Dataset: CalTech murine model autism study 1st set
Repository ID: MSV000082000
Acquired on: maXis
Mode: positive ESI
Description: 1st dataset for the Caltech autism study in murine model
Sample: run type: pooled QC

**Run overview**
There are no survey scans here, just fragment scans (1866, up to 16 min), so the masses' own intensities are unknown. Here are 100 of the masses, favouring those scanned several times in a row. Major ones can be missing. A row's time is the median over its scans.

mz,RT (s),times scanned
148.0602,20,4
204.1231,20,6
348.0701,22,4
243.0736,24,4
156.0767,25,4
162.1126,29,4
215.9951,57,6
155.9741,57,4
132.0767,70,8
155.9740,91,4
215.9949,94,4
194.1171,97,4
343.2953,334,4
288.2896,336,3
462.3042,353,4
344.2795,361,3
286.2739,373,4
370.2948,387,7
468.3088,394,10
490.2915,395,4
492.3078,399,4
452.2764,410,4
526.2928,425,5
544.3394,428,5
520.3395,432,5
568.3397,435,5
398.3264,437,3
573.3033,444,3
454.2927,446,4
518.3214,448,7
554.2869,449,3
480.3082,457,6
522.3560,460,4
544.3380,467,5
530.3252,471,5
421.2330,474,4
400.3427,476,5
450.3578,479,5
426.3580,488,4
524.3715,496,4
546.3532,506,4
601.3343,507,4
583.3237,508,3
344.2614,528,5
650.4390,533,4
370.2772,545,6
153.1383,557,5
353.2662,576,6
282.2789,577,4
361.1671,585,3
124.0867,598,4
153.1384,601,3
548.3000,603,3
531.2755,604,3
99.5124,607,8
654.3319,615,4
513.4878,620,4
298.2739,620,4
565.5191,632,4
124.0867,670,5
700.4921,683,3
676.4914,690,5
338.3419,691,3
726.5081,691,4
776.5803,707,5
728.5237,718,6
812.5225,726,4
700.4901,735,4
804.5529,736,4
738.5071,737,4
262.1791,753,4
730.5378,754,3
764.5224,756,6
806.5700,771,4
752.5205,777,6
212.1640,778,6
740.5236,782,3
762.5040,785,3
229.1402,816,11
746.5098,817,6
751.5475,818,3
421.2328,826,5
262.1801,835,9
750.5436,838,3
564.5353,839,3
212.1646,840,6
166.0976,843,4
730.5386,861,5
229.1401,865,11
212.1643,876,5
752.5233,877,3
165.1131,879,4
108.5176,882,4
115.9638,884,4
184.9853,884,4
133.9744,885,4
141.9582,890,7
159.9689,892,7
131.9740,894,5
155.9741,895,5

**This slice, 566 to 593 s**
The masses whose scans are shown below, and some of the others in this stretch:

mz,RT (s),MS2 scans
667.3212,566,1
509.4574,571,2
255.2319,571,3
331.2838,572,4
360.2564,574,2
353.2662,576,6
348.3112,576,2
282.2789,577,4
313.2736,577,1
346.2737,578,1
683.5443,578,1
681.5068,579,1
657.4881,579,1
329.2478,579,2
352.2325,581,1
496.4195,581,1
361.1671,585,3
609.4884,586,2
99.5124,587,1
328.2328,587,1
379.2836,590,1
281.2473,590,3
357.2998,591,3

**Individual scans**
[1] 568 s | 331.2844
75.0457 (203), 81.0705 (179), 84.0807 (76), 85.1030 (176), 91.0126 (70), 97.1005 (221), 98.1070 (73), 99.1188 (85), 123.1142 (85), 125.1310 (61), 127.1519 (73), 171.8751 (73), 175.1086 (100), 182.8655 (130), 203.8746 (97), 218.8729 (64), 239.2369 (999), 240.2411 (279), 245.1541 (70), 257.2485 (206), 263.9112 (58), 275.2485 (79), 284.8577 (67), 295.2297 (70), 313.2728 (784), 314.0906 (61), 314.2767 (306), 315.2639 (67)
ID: A weak lead: MG 16:0, C19H38O4, [M+H]+.
Peaks:
313.2728 = C19H37O3+ (H2O lost)
257.2485 = C16H33O2+ (C3H6O2 lost)
239.2369 = C16H31O+ (C3H8O3 lost)
97.1005 = C7H13+
81.0705 = C6H9+

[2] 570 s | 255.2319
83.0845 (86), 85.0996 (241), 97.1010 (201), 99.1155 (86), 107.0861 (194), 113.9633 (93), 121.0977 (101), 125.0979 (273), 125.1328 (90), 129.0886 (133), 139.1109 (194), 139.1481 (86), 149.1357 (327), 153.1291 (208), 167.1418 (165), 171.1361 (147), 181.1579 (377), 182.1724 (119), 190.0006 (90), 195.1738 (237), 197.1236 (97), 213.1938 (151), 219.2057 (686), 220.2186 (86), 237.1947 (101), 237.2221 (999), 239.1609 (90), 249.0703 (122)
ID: Precursor loses H2O to 237.2221. Formula: undetermined. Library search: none.

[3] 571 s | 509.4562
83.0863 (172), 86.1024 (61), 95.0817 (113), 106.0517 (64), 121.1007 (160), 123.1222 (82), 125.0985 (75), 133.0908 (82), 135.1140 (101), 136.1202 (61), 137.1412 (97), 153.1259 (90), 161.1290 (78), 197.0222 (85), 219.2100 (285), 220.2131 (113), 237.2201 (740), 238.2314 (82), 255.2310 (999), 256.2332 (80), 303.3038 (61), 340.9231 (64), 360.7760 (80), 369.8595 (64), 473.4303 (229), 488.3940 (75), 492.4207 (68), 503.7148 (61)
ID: Ion formula C32H61O4+; adduct and structure open. Class: Fatty Acyls.
Peaks:
303.3038 = C22H39+
255.2310 = C16H31O2+
237.2201 = C16H29O+
219.2100 = C16H27+
121.1007 = C9H13+
83.0863 = C6H11+

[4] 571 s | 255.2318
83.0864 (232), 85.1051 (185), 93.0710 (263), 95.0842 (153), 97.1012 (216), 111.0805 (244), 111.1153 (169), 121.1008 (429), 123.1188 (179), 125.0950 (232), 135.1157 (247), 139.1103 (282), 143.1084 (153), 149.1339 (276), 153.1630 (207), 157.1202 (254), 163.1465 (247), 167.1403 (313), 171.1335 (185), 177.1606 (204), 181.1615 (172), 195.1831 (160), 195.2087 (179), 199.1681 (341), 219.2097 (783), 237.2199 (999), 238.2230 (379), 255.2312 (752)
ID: Ion formula C16H31O2+; adduct and structure open.
Peaks:
255.2312 = C16H31O2+ (precursor)
237.2199 = C16H29O+ (H2O lost)
219.2097 = C16H27+ (2 H2O lost)
199.1681 = C12H23O2+ (C4H8 lost)
153.1630 = C11H21+
135.1157 = C10H15+
125.0950 = C8H13O+
121.1008 = C9H13+
111.0805 = C7H11O+
97.1012 = C7H13+
83.0864 = C6H11+

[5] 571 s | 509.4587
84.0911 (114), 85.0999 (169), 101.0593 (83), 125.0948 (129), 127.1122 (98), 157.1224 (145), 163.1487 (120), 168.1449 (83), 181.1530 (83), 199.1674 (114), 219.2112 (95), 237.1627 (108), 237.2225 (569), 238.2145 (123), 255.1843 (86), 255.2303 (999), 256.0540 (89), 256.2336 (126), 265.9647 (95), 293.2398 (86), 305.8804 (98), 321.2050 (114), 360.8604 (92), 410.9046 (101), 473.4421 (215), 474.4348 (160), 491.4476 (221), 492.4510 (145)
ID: Ion formula C32H61O4+; adduct and structure open. This scan alone may not settle the call.
Peaks:
491.4476 = C32H59O3+ (H2O lost)
255.2303 = C16H31O2+
237.2225 = C16H29O+
219.2112 = C16H27+
163.1487 = C12H19+
157.1224 = C9H17O2+
127.1122 = C8H15O+
125.0948 = C8H13O+
101.0593 = C5H9O2+

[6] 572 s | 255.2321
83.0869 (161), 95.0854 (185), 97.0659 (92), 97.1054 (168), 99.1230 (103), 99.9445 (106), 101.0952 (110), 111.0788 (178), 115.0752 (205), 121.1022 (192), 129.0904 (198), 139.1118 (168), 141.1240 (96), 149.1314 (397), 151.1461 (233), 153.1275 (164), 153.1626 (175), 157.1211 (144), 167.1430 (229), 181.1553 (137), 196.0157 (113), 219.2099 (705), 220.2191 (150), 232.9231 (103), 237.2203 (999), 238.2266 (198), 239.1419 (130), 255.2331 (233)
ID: Ion formula C16H31O2+; adduct and structure open.
Peaks:
255.2331 = C16H31O2+ (precursor)
237.2203 = C16H29O+ (H2O lost)
219.2099 = C16H27+ (2 H2O lost)
167.1430 = C11H19O+ (C5H12O lost)
157.1211 = C9H17O2+ (C7H14 lost)
153.1626 = C11H21+
153.1275 = C10H17O+
139.1118 = C9H15O+
129.0904 = C7H13O2+
121.1022 = C9H13+
115.0752 = C6H11O2+
101.0952 = C6H13O+
97.0659 = C6H9O+
95.0854 = C7H11+

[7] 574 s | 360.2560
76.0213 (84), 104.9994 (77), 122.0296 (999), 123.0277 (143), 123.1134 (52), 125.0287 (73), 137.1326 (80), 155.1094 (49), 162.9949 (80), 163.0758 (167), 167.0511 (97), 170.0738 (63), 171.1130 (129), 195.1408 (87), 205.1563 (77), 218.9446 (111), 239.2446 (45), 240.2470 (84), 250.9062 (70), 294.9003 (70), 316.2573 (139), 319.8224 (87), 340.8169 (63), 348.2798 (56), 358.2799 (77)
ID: Best ion formula, uncertain: C19H38NO3S+. Some main peaks are unassigned, so the spectrum may be mixed.

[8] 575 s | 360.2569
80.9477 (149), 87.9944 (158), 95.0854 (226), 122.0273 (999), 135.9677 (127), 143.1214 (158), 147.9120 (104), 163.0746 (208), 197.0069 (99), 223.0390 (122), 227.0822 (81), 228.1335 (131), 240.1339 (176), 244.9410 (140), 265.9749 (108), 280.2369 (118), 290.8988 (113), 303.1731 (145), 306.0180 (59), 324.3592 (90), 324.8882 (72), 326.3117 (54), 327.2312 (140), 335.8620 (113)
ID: Best ion formula, uncertain: C19H38NO3S+.

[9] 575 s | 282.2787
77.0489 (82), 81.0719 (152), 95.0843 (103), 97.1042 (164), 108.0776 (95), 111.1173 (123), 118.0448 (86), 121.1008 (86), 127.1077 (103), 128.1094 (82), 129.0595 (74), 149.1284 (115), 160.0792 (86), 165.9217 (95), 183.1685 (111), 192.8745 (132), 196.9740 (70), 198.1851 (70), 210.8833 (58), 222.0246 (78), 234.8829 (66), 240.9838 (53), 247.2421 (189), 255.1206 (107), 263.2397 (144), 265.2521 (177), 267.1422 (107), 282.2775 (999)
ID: Ion C18H36NO+, likely [M+H]+ of C18H35NO; structure open.

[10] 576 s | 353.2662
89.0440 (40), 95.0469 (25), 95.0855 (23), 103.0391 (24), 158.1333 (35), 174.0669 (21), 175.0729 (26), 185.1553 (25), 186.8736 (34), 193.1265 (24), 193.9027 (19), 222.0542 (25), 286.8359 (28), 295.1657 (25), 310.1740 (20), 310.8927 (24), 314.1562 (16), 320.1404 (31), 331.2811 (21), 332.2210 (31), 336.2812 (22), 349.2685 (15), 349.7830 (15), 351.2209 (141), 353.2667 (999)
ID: Appears at about the same time as scan 1, and the two masses fit one molecule, C19H38O4, as [M+H]+ there and [M+Na]+ here. So this ion is probably C19H38NaO4+.

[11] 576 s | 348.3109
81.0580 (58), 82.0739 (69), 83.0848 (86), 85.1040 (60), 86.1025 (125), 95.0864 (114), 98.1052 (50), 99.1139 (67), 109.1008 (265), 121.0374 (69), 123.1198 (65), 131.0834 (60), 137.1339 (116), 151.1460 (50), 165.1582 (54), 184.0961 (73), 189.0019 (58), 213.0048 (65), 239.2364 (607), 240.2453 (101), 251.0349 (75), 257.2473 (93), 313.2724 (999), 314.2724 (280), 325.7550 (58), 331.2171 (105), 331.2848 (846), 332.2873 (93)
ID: Elutes with scan 1, and together they fit one molecule, C19H38O4, as [M+H]+ there and [M+NH4]+ here. Level 3: C19H38O4 | [M+NH4]+ | MG 16:0 or isomer. Class: monoacylglycerol.
Peaks:
331.2848 = C19H39O4+ (NH3 lost)
313.2724 = C19H37O3+ (H2O + NH3 lost)
257.2473 = C16H33O2+ (C3H9NO2 lost)
239.2364 = C16H31O+
109.1008 = C8H13+
95.0864 = C7H11+
83.0848 = C6H11+

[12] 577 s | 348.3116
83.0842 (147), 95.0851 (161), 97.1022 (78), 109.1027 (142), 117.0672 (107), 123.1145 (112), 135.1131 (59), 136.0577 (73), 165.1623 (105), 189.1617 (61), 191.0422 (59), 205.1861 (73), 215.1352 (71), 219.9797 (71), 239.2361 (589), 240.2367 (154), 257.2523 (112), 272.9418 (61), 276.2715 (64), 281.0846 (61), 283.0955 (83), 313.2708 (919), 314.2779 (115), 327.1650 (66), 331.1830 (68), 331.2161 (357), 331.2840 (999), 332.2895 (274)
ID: Comes out with scan 1, and the two masses fit one molecule, C19H38O4, as [M+H]+ there and [M+NH4]+ here. The ion is then C19H42NO4+.

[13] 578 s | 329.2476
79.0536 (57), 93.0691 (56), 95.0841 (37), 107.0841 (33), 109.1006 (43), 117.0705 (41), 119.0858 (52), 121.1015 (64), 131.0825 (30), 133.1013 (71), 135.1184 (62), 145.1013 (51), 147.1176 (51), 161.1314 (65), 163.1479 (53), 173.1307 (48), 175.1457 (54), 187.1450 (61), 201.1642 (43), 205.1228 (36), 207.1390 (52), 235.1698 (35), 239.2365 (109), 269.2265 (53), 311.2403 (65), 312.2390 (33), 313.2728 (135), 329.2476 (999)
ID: Ion formula C22H33O2+; adduct and structure open.
Peaks:
329.2476 = C22H33O2+ (precursor)
269.2265 = C20H29+ (C2H4O2 lost)
235.1698 = C15H23O2+ (C7H10 lost)
207.1390 = C13H19O2+
205.1228 = C13H17O2+
201.1642 = C15H21+
163.1479 = C12H19+
161.1314 = C12H17+
147.1176 = C11H15+
145.1013 = C11H13+
133.1013 = C10H13+
121.1015 = C9H13+
119.0858 = C9H11+
117.0705 = C9H9+
109.1006 = C8H13+
93.0691 = C7H9+
79.0536 = C6H7+

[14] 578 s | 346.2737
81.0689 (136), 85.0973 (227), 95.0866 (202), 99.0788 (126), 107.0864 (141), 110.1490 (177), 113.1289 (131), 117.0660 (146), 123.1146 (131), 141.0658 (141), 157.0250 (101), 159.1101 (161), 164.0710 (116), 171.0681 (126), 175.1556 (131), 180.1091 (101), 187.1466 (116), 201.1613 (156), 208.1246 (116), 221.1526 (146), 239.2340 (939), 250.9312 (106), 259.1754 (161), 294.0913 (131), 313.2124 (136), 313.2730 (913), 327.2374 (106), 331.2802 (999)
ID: Best ion formula, uncertain: C22H36NO2+. Some main peaks are unassigned, so the spectrum may be mixed.

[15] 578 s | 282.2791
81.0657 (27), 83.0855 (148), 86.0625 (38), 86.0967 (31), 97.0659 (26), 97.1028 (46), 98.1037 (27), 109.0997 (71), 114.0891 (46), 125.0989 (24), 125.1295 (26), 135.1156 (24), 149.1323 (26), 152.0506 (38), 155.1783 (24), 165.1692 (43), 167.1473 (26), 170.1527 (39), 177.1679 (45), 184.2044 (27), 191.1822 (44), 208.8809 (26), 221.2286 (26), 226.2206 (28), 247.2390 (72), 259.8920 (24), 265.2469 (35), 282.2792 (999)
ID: Ion formula C18H36NO+; adduct and structure open.

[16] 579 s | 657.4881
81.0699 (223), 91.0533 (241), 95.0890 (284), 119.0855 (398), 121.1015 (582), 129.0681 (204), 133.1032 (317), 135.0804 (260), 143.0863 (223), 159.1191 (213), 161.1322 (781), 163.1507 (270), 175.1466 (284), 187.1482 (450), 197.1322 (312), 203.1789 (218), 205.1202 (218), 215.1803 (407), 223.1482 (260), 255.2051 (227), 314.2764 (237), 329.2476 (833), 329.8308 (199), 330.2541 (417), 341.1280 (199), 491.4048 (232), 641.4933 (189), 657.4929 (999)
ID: Possibly a dimer of the ion at 329.2476. Formula: undetermined. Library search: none.

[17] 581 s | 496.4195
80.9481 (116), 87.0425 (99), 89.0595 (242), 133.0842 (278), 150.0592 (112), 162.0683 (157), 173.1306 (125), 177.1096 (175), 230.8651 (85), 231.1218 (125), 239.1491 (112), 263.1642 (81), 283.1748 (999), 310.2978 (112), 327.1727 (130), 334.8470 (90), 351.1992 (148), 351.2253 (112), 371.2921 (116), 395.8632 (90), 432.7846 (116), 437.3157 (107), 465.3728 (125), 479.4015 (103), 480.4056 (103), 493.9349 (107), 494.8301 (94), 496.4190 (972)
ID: Ion C26H58NO7+, likely [M+NH4]+ of C26H54O7; structure open.

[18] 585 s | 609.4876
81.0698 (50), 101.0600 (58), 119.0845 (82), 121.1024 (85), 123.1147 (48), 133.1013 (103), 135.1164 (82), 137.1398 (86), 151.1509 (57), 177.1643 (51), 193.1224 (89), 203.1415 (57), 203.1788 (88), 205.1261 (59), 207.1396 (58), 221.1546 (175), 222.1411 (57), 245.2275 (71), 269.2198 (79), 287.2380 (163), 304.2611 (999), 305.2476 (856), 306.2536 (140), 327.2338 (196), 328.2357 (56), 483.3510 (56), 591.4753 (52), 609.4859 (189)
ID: Best ion formula, uncertain: C40H65O4+.
Peaks:
609.4859 = C40H65O4+ (precursor)
591.4753 = C40H63O3+ (H2O lost)
327.2338 = C22H31O2+
305.2476 = C20H33O2+
287.2380 = C20H31O+
245.2275 = C18H29+
221.1546 = C14H21O2+
203.1788 = C15H23+
203.1415 = C14H19O+
193.1224 = C12H17O2+
177.1643 = C13H21+
135.1164 = C10H15+
133.1013 = C10H13+
119.0845 = C9H11+
101.0600 = C5H9O2+
81.0698 = C6H9+

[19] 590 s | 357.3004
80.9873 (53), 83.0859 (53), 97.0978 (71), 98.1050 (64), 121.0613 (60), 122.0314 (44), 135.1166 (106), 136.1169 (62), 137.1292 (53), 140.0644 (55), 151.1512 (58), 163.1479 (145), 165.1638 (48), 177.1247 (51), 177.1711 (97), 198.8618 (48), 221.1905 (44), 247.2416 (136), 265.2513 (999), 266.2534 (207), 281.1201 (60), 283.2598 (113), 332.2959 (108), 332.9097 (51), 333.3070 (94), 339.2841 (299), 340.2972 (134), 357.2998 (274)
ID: Ion C21H41O4+, likely [M+H]+ of C21H40O4; structure open.
Peaks:
357.2998 = C21H41O4+ (precursor)
265.2513 = C18H33O+ (C3H8O3 lost)
247.2416 = C18H31+
165.1638 = C12H21+
163.1479 = C12H19+
135.1166 = C10H15+
83.0859 = C6H11+

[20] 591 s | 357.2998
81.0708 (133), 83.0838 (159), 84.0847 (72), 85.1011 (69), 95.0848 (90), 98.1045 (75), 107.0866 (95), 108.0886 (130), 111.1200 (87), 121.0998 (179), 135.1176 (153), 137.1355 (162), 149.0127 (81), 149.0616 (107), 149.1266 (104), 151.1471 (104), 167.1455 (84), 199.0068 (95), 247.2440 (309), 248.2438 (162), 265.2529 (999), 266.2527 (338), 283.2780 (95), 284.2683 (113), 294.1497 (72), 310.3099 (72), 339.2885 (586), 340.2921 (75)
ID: Ion formula C21H41O4+; adduct and structure open. This scan alone may not settle the call.
Peaks:
339.2885 = C21H39O3+ (H2O lost)
265.2529 = C18H33O+ (C3H8O3 lost)
151.1471 = C11H19+
135.1176 = C10H15+
107.0866 = C8H11+
95.0848 = C7H11+
85.1011 = C6H13+
81.0708 = C6H9+

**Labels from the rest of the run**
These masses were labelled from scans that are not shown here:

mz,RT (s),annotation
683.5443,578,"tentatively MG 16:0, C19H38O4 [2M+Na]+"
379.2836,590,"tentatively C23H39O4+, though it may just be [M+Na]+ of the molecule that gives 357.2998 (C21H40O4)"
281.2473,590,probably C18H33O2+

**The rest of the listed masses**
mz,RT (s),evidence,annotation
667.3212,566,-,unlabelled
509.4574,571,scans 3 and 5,C32H61O4+
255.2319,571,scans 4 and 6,C16H31O2+
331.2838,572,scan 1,"tentatively MG 16:0, C19H38O4 [M+H]+"
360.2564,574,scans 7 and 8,tentatively C19H38NO3S+ (the spectrum may be mixed)
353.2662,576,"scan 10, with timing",probably [M+Na]+ of the molecule that gives 331.2838 (tentatively MG 16:0)
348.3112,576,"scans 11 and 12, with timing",probably [M+NH4]+ of the molecule that gives 331.2838 (tentatively MG 16:0)
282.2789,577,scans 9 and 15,probably C18H35NO [M+H]+
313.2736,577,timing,probably [M+H-H2O]+ of the molecule that gives 683.5443 (tentatively MG 16:0)
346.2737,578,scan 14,tentatively C22H36NO2+ (the spectrum may be mixed)
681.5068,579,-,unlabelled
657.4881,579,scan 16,unlabelled
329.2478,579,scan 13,C22H33O2+
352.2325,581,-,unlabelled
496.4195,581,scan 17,probably C26H54O7 [M+NH4]+
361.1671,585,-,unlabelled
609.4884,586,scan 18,tentatively C40H65O4+
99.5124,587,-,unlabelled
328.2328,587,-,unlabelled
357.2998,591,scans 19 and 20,probably C21H40O4 [M+H]+

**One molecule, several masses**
- At 572 s, 3 masses probably come from one molecule, tentatively MG 16:0 (C19H38O4): 331.2838 [M+H]+, 353.2662 [M+Na]+ and 348.3112 [M+NH4]+.
- At 578 s, 2 masses probably come from one molecule, tentatively MG 16:0 (C19H38O4): 683.5443 [2M+Na]+ and 313.2736 [M+H-H2O]+.